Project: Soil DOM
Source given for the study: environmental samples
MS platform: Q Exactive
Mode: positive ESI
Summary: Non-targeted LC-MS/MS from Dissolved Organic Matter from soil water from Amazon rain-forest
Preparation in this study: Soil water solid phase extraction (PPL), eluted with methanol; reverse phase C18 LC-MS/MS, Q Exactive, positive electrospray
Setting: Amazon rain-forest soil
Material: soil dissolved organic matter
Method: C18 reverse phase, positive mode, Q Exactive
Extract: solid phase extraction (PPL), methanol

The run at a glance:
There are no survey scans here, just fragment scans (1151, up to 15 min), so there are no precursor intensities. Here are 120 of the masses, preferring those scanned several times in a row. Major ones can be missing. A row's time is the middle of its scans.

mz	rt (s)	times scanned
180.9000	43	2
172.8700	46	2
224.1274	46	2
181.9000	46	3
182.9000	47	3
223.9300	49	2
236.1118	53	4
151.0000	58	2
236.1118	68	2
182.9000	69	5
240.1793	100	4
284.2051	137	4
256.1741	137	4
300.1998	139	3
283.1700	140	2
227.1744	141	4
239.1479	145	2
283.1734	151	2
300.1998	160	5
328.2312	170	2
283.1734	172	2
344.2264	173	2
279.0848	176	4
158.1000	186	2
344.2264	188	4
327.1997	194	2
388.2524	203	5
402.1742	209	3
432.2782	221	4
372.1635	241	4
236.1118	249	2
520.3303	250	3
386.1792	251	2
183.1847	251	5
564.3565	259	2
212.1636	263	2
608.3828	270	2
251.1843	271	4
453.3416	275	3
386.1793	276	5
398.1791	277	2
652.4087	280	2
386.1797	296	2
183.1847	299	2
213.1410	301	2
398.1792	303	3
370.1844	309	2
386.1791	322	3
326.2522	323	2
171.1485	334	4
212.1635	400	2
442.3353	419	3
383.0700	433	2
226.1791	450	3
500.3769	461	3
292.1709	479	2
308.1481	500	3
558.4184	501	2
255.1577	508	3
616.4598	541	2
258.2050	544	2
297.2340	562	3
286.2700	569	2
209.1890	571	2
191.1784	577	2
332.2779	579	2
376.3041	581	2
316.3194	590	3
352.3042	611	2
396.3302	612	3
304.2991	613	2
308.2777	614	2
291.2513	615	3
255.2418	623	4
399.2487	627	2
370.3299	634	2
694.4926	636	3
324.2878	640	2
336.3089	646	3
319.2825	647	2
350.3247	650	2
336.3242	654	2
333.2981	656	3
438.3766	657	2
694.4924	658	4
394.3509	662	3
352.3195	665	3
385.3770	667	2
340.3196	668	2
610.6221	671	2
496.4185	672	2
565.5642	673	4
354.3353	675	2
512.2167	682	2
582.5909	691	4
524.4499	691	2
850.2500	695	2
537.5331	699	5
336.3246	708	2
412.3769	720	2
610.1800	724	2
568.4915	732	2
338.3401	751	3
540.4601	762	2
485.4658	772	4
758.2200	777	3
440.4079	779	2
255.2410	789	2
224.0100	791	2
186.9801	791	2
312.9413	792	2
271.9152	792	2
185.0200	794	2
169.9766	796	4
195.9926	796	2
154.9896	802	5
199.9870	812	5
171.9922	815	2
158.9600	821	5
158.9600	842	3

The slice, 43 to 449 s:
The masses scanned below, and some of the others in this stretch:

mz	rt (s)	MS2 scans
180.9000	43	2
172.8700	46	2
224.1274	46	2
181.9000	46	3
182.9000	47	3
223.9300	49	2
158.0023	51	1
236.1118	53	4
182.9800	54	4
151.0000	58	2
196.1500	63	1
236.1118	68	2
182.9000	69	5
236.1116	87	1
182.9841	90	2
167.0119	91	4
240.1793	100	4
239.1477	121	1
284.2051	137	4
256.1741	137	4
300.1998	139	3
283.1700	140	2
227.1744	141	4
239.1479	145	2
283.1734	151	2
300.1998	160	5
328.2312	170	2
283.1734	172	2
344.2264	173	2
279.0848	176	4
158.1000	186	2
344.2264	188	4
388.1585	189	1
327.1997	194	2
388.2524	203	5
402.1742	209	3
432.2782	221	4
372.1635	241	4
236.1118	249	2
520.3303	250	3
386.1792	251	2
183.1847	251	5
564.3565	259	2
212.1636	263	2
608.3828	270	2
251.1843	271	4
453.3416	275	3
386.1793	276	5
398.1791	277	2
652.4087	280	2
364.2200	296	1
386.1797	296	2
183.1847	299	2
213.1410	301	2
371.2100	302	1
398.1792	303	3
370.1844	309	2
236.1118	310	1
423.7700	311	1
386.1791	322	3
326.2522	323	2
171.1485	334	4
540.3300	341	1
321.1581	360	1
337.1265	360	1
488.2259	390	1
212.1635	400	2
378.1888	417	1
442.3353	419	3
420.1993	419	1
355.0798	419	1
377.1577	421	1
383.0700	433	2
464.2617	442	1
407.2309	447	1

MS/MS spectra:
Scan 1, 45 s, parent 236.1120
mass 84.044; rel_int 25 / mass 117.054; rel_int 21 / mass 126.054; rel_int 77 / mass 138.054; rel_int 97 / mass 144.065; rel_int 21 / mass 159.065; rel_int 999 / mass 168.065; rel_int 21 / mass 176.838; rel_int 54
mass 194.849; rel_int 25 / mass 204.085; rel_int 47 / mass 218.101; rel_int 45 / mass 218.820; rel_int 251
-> Likely triacetin, CC(=O)OCC(COC(C)=O)OC(C)=O (C9H14O6, [M+NH4]+).
Fragment ions: 159.065 C7H11O4+ loss of C2H7NO2; 204.085 C8H14NO5+ loss of CH4O; 218.101 C9H16NO5+ loss of H2O
Chance of each structure for C9H14O6 [M+NH4]+: triacetin, CC(=O)OCC(COC(C)=O)OC(C)=O: 0.83; not listed: 0.17

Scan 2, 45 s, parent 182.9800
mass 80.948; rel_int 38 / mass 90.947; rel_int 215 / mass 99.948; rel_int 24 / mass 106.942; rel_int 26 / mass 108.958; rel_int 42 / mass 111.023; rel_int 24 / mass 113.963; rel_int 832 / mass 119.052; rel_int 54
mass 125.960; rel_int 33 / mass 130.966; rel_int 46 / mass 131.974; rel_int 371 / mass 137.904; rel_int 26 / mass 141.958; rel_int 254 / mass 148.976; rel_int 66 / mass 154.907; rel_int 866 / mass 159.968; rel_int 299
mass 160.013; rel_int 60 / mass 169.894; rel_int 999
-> Reads as inorganic or metal-containing ion.

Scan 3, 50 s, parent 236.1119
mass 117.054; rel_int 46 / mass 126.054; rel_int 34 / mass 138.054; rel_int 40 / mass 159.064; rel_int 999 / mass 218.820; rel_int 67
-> Likely triacetin, CC(=O)OCC(COC(C)=O)OC(C)=O (C9H14O6, [M+NH4]+).
Fragment ions: 117.054 C5H9O3+; 159.064 C7H11O4+ loss of C2H7NO2
Chance of each structure for C9H14O6 [M+NH4]+: triacetin, CC(=O)OCC(COC(C)=O)OC(C)=O: 0.79; 1,1-diacetyloxypropan-2-yl acetate, CC(=O)OC(C)C(OC(C)=O)OC(C)=O: 0.04; not listed: 0.17

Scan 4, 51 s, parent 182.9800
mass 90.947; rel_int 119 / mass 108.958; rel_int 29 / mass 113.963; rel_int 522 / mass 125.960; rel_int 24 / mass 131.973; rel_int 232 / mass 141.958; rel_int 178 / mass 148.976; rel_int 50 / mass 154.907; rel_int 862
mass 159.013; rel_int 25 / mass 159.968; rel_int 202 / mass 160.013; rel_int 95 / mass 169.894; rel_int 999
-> Reads as inorganic or metal-containing ion.

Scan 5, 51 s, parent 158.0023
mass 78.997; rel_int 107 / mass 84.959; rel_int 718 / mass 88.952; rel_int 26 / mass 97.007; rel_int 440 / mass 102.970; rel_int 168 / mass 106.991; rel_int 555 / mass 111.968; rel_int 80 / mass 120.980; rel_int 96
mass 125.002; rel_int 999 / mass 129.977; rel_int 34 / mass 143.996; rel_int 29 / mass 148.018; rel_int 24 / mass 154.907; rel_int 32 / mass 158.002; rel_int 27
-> Probably not a sample metabolite as such: calcium adduct ion, CaC6H4N3+.

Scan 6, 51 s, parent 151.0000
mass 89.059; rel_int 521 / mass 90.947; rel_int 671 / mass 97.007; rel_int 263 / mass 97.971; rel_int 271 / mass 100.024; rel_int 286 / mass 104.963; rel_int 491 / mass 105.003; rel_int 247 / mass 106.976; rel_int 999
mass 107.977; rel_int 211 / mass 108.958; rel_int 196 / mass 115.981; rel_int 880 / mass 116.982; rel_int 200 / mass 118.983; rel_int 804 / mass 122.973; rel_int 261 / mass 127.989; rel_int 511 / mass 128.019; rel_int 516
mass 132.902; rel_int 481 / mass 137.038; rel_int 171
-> Formula: undetermined. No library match.

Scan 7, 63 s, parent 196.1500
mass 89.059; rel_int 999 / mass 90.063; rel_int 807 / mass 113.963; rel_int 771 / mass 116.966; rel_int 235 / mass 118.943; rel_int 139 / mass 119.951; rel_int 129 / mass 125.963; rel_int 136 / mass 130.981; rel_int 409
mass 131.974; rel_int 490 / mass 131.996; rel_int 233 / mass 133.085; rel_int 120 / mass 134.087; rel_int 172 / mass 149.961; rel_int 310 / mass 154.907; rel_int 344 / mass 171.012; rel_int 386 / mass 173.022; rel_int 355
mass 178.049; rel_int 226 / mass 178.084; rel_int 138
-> Formula: undetermined. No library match.

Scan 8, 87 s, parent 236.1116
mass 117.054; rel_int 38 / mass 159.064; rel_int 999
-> Likely triacetin, CC(=O)OCC(COC(C)=O)OC(C)=O (C9H14O6, [M+NH4]+).
Fragment ions: 159.064 C7H11O4+ loss of C2H7NO2
Chance of each structure for C9H14O6 [M+NH4]+: triacetin, CC(=O)OCC(COC(C)=O)OC(C)=O: 0.89; not listed: 0.11

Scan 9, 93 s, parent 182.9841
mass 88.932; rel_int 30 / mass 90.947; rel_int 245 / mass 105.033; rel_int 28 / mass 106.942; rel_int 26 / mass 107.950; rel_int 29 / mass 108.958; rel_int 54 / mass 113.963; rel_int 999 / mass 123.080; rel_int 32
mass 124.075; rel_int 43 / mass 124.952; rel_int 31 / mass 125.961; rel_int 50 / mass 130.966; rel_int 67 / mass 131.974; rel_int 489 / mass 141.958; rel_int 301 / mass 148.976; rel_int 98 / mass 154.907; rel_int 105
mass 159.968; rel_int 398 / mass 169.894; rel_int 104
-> Reads as inorganic or metal-containing ion.

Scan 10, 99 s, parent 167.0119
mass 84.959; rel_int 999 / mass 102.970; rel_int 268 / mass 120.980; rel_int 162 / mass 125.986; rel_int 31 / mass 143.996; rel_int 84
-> Reads as inorganic or metal-containing ion.

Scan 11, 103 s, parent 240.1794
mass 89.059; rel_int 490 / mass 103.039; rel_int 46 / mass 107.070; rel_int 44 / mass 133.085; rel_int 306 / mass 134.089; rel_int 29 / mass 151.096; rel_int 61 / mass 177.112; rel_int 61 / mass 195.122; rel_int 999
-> Likely 3,6,9,12-Tetraoxatetradecan-1-ol, CCOCCOCCOCCOCCO (C10H22O5, [M+NH4]+).
Fragment ions: 89.059 C4H9O2+; 103.039 C4H7O3+; 107.070 C4H11O3+ (*OCCOCCO); 151.096 C6H15O4+ (*OCCOCCOCCO); 177.112 C8H17O4+; 195.122 C8H19O5+ loss of C2H7N
Chance of each structure for C10H22O5 [M+NH4]+: 3,6,9,12-Tetraoxatetradecan-1-ol, CCOCCOCCOCCOCCO: 0.73; not listed: 0.27

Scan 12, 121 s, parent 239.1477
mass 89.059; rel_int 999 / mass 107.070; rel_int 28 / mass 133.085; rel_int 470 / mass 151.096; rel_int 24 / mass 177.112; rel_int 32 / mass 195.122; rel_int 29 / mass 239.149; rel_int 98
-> Likely pentaethylene glycol, OCCOCCOCCOCCOCCO (C10H22O6, [M+H]+).
Fragment ions: 89.059 C4H9O2+ (*CCOCCO); 133.085 C6H13O3+ (*CCOCCOCCO); 239.149 C10H23O6+ (precursor)
Chance of each structure for C10H22O6 [M+H]+: pentaethylene glycol, OCCOCCOCCOCCOCCO: 0.90; not listed: 0.10

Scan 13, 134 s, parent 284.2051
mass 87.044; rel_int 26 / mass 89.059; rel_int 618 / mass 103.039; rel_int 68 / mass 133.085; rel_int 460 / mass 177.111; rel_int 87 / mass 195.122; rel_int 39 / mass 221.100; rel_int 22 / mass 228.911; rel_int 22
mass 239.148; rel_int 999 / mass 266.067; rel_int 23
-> Tentatively 3,6,9,12,15-Pentaoxaheptadecan-1-ol, CCOCCOCCOCCOCCOCCO (C12H26O6, [M+NH4]+).
Fragment ions: 89.059 C4H9O2+; 103.039 C4H7O3+; 133.085 C6H13O3+; 239.148 C10H23O6+ loss of C2H7N
Chance of each structure for C12H26O6 [M+NH4]+: 3,6,9,12,15-Pentaoxaheptadecan-1-ol, CCOCCOCCOCCOCCOCCO: 0.54; not listed: 0.46

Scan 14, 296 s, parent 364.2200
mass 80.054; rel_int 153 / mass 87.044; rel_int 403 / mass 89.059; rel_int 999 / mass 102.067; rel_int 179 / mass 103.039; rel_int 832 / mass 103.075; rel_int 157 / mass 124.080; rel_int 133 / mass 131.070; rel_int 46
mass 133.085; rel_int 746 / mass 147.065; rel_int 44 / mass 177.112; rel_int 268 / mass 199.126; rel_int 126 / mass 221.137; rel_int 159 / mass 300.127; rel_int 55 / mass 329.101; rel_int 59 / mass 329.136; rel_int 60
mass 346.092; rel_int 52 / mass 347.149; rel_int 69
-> Low-mass fragments fit 133.085 C6H13O3+, 103.075 C5H11O2+, 103.039 C4H7O3+, 89.059 C4H9O2+, 87.044 C4H7O2+. Commonly read as 133.085 (polyethylene glycol unit), 89.059 (polyethylene glycol unit), though other structures fit. Formula: undetermined. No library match.

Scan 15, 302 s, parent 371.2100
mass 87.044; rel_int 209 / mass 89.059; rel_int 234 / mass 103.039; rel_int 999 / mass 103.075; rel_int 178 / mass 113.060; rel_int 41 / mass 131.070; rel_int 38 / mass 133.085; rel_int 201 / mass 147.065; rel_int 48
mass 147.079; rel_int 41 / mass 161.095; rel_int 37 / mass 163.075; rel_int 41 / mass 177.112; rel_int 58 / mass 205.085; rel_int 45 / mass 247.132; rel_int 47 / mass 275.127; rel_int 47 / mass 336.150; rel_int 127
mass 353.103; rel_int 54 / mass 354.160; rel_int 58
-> Low-mass fragments fit 133.085 C6H13O3+, 103.075 C5H11O2+, 103.039 C4H7O3+, 89.059 C4H9O2+, 87.044 C4H7O2+. Commonly read as 133.085 (polyethylene glycol unit), 89.059 (polyethylene glycol unit), though other structures fit. Formula: undetermined. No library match.

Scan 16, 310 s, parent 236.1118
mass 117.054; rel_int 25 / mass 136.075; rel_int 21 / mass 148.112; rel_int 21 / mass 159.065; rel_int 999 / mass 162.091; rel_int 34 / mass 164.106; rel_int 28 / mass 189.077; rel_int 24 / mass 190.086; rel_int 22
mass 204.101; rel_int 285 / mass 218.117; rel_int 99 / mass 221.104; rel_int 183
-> [M+NH4]+ of C9H14O6; a weak lead is triacetin, CC(=O)OCC(COC(C)=O)OC(C)=O or something close to it.
Fragment ions: 159.065 C7H11O4+ loss of C2H7NO2
Chance of each structure for C9H14O6 [M+NH4]+: triacetin, CC(=O)OCC(COC(C)=O)OC(C)=O: 0.43; not listed: 0.57

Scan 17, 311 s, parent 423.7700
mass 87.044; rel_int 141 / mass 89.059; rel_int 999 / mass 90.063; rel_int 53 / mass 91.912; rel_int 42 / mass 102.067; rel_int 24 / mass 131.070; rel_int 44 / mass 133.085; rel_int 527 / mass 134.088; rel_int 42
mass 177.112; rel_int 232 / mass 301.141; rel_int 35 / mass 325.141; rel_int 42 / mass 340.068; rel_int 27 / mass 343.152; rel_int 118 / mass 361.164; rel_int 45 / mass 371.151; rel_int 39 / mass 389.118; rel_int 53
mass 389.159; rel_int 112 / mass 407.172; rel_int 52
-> Low-mass fragments fit 133.085 C6H13O3+, 89.059 C4H9O2+, 87.044 C4H7O2+. Commonly read as 133.085 (polyethylene glycol unit), 89.059 (polyethylene glycol unit), though other structures fit. Formula: undetermined. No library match.

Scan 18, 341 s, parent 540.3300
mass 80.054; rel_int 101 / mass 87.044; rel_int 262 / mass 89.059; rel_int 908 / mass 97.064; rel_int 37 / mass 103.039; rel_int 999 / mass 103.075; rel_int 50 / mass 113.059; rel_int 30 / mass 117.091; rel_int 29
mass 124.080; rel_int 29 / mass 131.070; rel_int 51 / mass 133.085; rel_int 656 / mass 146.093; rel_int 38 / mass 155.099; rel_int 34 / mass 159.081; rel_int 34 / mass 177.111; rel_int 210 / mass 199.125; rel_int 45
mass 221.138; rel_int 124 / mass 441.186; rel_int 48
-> Low-mass fragments fit 133.085 C6H13O3+, 131.070 C6H11O3+, 103.075 C5H11O2+, 103.039 C4H7O3+, 89.059 C4H9O2+, 87.044 C4H7O2+. Commonly read as 133.085 (polyethylene glycol unit), 89.059 (polyethylene glycol unit), though other structures fit. Formula: undetermined. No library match.

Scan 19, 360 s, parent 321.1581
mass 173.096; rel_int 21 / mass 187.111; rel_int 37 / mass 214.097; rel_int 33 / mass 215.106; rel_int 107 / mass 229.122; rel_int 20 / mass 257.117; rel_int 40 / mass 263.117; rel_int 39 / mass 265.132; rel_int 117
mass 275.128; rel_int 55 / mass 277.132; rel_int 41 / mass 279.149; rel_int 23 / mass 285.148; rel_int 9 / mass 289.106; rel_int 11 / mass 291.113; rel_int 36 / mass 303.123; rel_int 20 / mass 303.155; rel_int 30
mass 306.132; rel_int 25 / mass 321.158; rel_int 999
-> Ion C20H21N2O2+, likely [M+H]+ of C20H20N2O2; structure open.
Fragment ions: 173.096 C12H13O+; 187.111 C13H15O+; 214.097 C14H14O2+•; 215.106 C14H15O2+; 229.122 C15H17O2+ loss of C5H4N2; 263.117 C17H15N2O+ loss of C3H6O; 265.132 C17H17N2O+ loss of C3H4O; 277.132 C18H17N2O+ loss of C2H4O; 279.149 C18H19N2O+ loss of C2H2O; 321.158 C20H21N2O2+ (precursor)

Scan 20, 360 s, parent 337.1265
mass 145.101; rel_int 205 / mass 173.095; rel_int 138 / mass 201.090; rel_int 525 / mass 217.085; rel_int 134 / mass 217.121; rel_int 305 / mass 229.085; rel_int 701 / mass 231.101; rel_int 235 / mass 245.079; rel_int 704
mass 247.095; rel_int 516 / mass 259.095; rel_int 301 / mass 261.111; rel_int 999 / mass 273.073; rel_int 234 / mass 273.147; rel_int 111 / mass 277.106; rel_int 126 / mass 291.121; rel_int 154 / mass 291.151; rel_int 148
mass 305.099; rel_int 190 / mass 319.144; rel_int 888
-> Ion C17H21O7+, likely [M+H]+ of C17H20O7; structure open.
Fragment ions: 145.101 C11H13+; 173.095 C12H13O+; 201.090 C13H13O2+; 217.085 C13H13O3+; 217.121 C14H17O2+; 229.085 C14H13O3+; 231.101 C14H15O3+; 245.079 C14H13O4+ loss of C3H8O3; 247.095 C14H15O4+ loss of C3H6O3; 259.095 C15H15O4+ loss of C2H6O3; 261.111 C15H17O4+ loss of C2H4O3; 277.106 C15H17O5+ loss of C2H4O2; 291.121 C16H19O5+ loss of CH2O2

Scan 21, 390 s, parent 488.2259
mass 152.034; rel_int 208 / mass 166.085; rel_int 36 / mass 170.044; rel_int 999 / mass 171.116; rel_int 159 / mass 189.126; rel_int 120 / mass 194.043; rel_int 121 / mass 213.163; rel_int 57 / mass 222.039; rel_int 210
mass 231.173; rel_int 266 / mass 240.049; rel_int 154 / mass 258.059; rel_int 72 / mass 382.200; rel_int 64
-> Low-mass fragments fit 171.116 C13H15+, 170.044 C7H8NO4+. Formula: undetermined. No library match.

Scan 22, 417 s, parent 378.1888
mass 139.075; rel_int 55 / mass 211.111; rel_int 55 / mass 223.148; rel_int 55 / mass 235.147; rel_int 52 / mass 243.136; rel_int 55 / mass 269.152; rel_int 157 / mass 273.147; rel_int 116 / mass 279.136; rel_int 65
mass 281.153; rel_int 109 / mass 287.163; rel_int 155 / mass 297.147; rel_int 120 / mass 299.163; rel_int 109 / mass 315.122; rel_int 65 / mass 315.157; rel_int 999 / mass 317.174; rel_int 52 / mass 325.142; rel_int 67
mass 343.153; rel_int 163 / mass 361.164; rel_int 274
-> Ion C20H28NO6+, likely [M+NH4]+ of C20H24O6; structure open.
Fragment ions: 139.075 C8H11O2+; 211.111 C15H15O+; 223.148 C17H19+; 235.147 C18H19+; 243.136 C16H19O2+; 269.152 C18H21O2+; 273.147 C17H21O3+; 279.136 C19H19O2+; 281.153 C19H21O2+; 287.163 C18H23O3+ loss of C2H5NO3; 297.147 C19H21O3+; 299.163 C19H23O3+ loss of CH5NO3; 315.122 C18H19O5+; 315.157 C19H23O4+ loss of CH5NO2; 317.174 C19H25O4+ loss of CH3NO2; 325.142 C20H21O4+ loss of 2 H2O + NH3; 343.153 C20H23O5+ loss of H2O + NH3; 361.164 C20H25O6+ loss of NH3
Chance of each structure for C20H24O6 [M+NH4]+: CC1C(=O)C23CC1CCC2C12COC(=O)C1C(C)(C)C(=O)CC2OC3=O: 0.15; not listed: 0.85

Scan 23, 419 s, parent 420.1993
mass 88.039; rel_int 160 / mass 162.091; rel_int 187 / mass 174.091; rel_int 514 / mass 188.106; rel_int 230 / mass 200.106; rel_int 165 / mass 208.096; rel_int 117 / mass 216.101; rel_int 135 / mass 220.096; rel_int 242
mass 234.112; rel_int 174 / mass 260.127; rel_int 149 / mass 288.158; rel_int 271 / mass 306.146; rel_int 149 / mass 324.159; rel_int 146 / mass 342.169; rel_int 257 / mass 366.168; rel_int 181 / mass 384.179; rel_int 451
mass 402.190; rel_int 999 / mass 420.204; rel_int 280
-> The ion is C22H30NO7+.
Fragment ions: 88.039 C3H6NO2+; 162.091 C10H12NO+; 174.091 C11H12NO+; 188.106 C12H14NO+; 200.106 C13H14NO+; 208.096 C11H14NO3+; 216.101 C13H14NO2+; 220.096 C12H14NO3+; 234.112 C13H16NO3+; 260.127 C15H18NO3+; 288.158 C17H22NO3+; 324.159 C20H22NO3+; 342.169 C20H24NO4+ loss of C2H6O3; 366.168 C22H24NO4+ loss of 3 H2O; 384.179 C22H26NO5+ loss of 2 H2O; 402.190 C22H28NO6+ loss of H2O; 420.204 C22H30NO7+ (precursor)

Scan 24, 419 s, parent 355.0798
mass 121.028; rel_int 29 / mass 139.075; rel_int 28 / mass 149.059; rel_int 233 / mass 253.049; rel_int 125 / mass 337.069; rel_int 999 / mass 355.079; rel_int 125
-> Ion formula probably C19H15O7+.
Fragment ions: 149.059 C9H9O2+; 253.049 C15H9O4+; 337.069 C19H13O6+ loss of H2O; 355.079 C19H15O7+ (precursor)

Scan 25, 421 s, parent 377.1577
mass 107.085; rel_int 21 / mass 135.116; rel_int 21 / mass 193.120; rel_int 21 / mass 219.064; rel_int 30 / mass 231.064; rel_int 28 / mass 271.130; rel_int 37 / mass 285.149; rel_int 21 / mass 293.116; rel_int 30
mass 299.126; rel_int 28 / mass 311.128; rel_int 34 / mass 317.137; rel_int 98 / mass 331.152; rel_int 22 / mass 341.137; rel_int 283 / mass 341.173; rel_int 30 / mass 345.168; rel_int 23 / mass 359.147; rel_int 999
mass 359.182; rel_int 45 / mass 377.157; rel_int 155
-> Ion C20H25O7+, likely [M+H]+ of C20H24O7; structure open.
Fragment ions: 317.137 C18H21O5+ loss of C2H4O2; 341.137 C20H21O5+ loss of 2 H2O; 359.147 C20H23O6+ loss of H2O; 377.157 C20H25O7+ (precursor)

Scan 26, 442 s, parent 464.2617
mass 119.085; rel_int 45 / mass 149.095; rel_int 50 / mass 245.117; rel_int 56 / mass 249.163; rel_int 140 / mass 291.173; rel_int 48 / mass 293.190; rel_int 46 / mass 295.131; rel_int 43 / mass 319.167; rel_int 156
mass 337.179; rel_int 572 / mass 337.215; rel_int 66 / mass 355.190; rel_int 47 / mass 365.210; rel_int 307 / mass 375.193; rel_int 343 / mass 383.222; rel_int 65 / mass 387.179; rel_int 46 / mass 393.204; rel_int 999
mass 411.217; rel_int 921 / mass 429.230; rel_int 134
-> Ion C25H38NO7+, likely [M+NH4]+ of C25H34O7; structure open.
Fragment ions: 119.085 C9H11+; 149.095 C10H13O+; 249.163 C19H21+; 319.167 C22H23O2+; 337.179 C22H25O3+; 337.215 C23H29O2+; 355.190 C22H27O4+; 365.210 C24H29O3+; 375.193 C25H27O3+; 387.179 C22H27O6+; 393.204 C25H29O4+

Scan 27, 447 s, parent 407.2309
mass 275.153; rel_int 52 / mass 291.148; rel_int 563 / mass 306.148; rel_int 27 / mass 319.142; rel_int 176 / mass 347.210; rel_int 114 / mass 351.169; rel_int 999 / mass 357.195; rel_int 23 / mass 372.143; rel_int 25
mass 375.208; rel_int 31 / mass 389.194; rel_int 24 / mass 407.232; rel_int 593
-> Ion C25H31N2O3+, likely [M+H]+ of C25H30N2O3; structure open.
Fragment ions: 275.153 C19H19N2+; 291.148 C19H19N2O+; 319.142 C20H19N2O2+ loss of C5H12O; 347.210 C23H27N2O+ loss of C2H4O2; 351.169 C21H23N2O3+ loss of C4H8; 407.232 C25H31N2O3+ (precursor)

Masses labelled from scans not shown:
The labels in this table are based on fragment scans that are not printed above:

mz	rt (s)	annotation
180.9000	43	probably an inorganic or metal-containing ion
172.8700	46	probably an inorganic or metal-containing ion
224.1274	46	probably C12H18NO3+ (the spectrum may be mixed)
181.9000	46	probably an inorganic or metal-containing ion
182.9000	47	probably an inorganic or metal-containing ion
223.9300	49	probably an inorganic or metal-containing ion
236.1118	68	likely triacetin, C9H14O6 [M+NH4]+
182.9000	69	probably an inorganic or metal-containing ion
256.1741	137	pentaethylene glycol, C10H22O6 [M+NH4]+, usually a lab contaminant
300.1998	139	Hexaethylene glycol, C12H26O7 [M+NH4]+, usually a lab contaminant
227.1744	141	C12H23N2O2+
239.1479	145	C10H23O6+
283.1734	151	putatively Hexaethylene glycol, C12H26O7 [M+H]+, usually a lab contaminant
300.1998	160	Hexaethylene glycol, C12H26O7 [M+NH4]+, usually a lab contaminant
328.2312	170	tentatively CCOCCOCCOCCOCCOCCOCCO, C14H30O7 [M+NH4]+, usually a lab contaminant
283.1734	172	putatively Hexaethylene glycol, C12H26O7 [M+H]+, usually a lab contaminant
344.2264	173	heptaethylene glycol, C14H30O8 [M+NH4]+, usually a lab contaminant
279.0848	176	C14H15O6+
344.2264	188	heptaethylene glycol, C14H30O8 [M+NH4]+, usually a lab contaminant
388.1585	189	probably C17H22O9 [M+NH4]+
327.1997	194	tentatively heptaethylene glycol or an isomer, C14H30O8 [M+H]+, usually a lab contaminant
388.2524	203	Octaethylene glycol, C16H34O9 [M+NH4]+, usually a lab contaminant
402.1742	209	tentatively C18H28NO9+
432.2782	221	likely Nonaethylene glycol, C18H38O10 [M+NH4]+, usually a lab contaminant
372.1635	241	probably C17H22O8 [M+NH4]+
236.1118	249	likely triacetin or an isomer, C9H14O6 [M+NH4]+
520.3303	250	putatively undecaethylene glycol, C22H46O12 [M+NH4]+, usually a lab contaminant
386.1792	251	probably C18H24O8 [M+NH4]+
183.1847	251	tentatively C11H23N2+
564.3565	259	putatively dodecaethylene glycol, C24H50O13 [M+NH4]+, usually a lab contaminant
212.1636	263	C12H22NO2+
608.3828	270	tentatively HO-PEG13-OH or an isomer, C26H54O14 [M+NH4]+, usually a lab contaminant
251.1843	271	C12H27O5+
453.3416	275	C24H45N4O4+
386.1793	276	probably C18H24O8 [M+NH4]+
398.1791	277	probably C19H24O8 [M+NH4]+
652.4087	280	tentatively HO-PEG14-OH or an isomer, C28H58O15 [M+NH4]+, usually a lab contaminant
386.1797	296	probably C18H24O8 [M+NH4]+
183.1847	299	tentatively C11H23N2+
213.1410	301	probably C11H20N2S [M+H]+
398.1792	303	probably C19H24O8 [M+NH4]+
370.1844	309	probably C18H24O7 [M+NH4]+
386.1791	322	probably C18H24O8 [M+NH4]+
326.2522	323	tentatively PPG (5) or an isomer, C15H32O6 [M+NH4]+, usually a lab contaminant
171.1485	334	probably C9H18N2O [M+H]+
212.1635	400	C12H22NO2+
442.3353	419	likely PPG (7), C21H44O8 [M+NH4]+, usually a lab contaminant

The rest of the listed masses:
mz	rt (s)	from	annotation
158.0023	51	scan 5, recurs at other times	probably a calcium adduct ion (perhaps background, or a peak's tail)
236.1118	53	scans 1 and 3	likely triacetin, C9H14O6 [M+NH4]+
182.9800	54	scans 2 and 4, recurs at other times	probably an inorganic or metal-containing ion (perhaps background, or a peak's tail)
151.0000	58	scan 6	unassigned
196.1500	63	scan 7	unassigned
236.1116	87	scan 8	likely triacetin, C9H14O6 [M+NH4]+
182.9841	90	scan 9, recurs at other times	probably an inorganic or metal-containing ion (perhaps background, or a peak's tail)
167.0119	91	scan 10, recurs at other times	probably an inorganic or metal-containing ion (perhaps background, or a peak's tail)
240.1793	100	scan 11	likely 3,6,9,12-Tetraoxatetradecan-1-ol, C10H22O5 [M+NH4]+, usually a lab contaminant
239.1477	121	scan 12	likely pentaethylene glycol, C10H22O6 [M+H]+, usually a lab contaminant
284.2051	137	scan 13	tentatively 3,6,9,12,15-Pentaoxaheptadecan-1-ol, C12H26O6 [M+NH4]+, usually a lab contaminant
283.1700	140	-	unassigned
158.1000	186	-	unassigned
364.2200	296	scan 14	unassigned
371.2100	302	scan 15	unassigned
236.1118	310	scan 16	tentatively triacetin or an isomer, C9H14O6 [M+NH4]+
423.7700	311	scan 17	unassigned
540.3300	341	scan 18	unassigned
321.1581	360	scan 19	probably C20H20N2O2 [M+H]+
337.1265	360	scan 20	probably C17H20O7 [M+H]+
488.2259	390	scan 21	unassigned
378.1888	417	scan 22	probably C20H24O6 [M+NH4]+
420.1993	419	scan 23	C22H30NO7+
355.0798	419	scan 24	tentatively C19H15O7+
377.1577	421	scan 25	probably C20H24O7 [M+H]+
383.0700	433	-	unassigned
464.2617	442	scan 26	probably C25H34O7 [M+NH4]+
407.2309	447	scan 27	probably C25H30N2O3 [M+H]+